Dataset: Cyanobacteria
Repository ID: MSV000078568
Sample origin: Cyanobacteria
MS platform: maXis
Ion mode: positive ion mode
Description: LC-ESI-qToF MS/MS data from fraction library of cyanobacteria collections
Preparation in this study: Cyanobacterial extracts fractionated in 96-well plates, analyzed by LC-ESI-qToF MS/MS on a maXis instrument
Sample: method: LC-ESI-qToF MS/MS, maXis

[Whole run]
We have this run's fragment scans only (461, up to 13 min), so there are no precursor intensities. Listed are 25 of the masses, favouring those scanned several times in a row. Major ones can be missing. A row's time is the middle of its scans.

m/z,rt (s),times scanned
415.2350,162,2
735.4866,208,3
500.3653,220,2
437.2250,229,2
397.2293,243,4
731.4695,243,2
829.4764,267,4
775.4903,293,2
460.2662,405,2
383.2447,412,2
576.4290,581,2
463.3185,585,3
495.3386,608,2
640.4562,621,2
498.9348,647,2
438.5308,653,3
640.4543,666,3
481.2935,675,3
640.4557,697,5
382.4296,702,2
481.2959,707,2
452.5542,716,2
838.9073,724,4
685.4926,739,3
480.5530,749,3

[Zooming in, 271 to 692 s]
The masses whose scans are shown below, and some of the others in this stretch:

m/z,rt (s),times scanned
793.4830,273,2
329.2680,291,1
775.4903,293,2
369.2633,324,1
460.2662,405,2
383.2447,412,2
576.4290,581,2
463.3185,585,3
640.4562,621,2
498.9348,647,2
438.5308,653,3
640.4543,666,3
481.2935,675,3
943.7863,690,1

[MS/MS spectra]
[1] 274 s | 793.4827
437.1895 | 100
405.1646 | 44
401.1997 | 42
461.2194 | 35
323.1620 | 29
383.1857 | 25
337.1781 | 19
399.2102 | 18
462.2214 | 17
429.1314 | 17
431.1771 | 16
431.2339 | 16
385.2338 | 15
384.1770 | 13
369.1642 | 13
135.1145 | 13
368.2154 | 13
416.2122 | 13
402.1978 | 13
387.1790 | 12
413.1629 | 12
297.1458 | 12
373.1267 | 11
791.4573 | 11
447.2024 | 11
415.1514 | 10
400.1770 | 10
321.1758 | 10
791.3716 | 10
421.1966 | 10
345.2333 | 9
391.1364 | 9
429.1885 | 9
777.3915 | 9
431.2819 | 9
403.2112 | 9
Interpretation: Best ion formula, uncertain: C41H66N6NaO8+. Another ion of the same compound would help confirm this. Estimated probability 0.63.

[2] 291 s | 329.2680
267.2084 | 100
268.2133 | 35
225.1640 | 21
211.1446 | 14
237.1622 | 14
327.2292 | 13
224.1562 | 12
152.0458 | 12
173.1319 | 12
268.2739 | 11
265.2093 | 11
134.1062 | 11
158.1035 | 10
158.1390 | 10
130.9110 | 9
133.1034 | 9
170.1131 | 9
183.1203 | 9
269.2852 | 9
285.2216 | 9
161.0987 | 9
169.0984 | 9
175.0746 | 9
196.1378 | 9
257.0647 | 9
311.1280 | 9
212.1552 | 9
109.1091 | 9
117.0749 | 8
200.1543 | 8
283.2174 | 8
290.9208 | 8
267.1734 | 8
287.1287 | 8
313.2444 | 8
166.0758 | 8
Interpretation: Best ion formula, uncertain: C19H37O4+. This scan alone may not settle the call. Much of the strong signal is not assigned to this ion.

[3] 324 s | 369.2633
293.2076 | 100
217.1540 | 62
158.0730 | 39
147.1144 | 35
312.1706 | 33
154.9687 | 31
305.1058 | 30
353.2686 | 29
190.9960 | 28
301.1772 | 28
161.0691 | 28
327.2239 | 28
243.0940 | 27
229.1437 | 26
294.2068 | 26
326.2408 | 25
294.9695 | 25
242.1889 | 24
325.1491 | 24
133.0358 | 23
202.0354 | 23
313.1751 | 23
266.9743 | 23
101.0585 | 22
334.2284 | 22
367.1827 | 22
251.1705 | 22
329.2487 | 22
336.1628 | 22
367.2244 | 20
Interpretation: Best ion formula, uncertain: C21H37O5+. Another ion of the same compound would help confirm this.

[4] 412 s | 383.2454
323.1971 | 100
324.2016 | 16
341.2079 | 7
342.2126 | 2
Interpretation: Best ion formula, uncertain: C22H31N4O2+.

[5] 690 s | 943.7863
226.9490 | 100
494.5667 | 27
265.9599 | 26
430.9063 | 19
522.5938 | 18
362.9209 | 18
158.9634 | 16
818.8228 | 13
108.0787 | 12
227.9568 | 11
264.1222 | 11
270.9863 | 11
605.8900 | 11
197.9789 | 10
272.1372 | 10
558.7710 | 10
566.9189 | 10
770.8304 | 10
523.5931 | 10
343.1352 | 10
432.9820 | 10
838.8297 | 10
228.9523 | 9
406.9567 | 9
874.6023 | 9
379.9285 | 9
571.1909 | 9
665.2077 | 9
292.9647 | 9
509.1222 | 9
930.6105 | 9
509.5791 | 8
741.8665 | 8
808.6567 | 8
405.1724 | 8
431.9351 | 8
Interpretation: Best ion formula, uncertain: C62H103O6+. Another ion of the same compound would help confirm this. Much of the strong signal is not assigned to this ion.

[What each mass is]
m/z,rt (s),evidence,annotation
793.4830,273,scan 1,tentatively C41H66N6NaO8+
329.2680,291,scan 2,tentatively C19H37O4+ (the spectrum may be mixed)
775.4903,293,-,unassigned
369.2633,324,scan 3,tentatively C21H37O5+
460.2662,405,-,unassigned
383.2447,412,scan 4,tentatively C22H31N4O2+
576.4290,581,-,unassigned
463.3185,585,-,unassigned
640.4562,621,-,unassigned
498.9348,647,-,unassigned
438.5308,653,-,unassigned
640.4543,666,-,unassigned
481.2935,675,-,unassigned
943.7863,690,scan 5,tentatively C62H103O6+ (the spectrum may be mixed)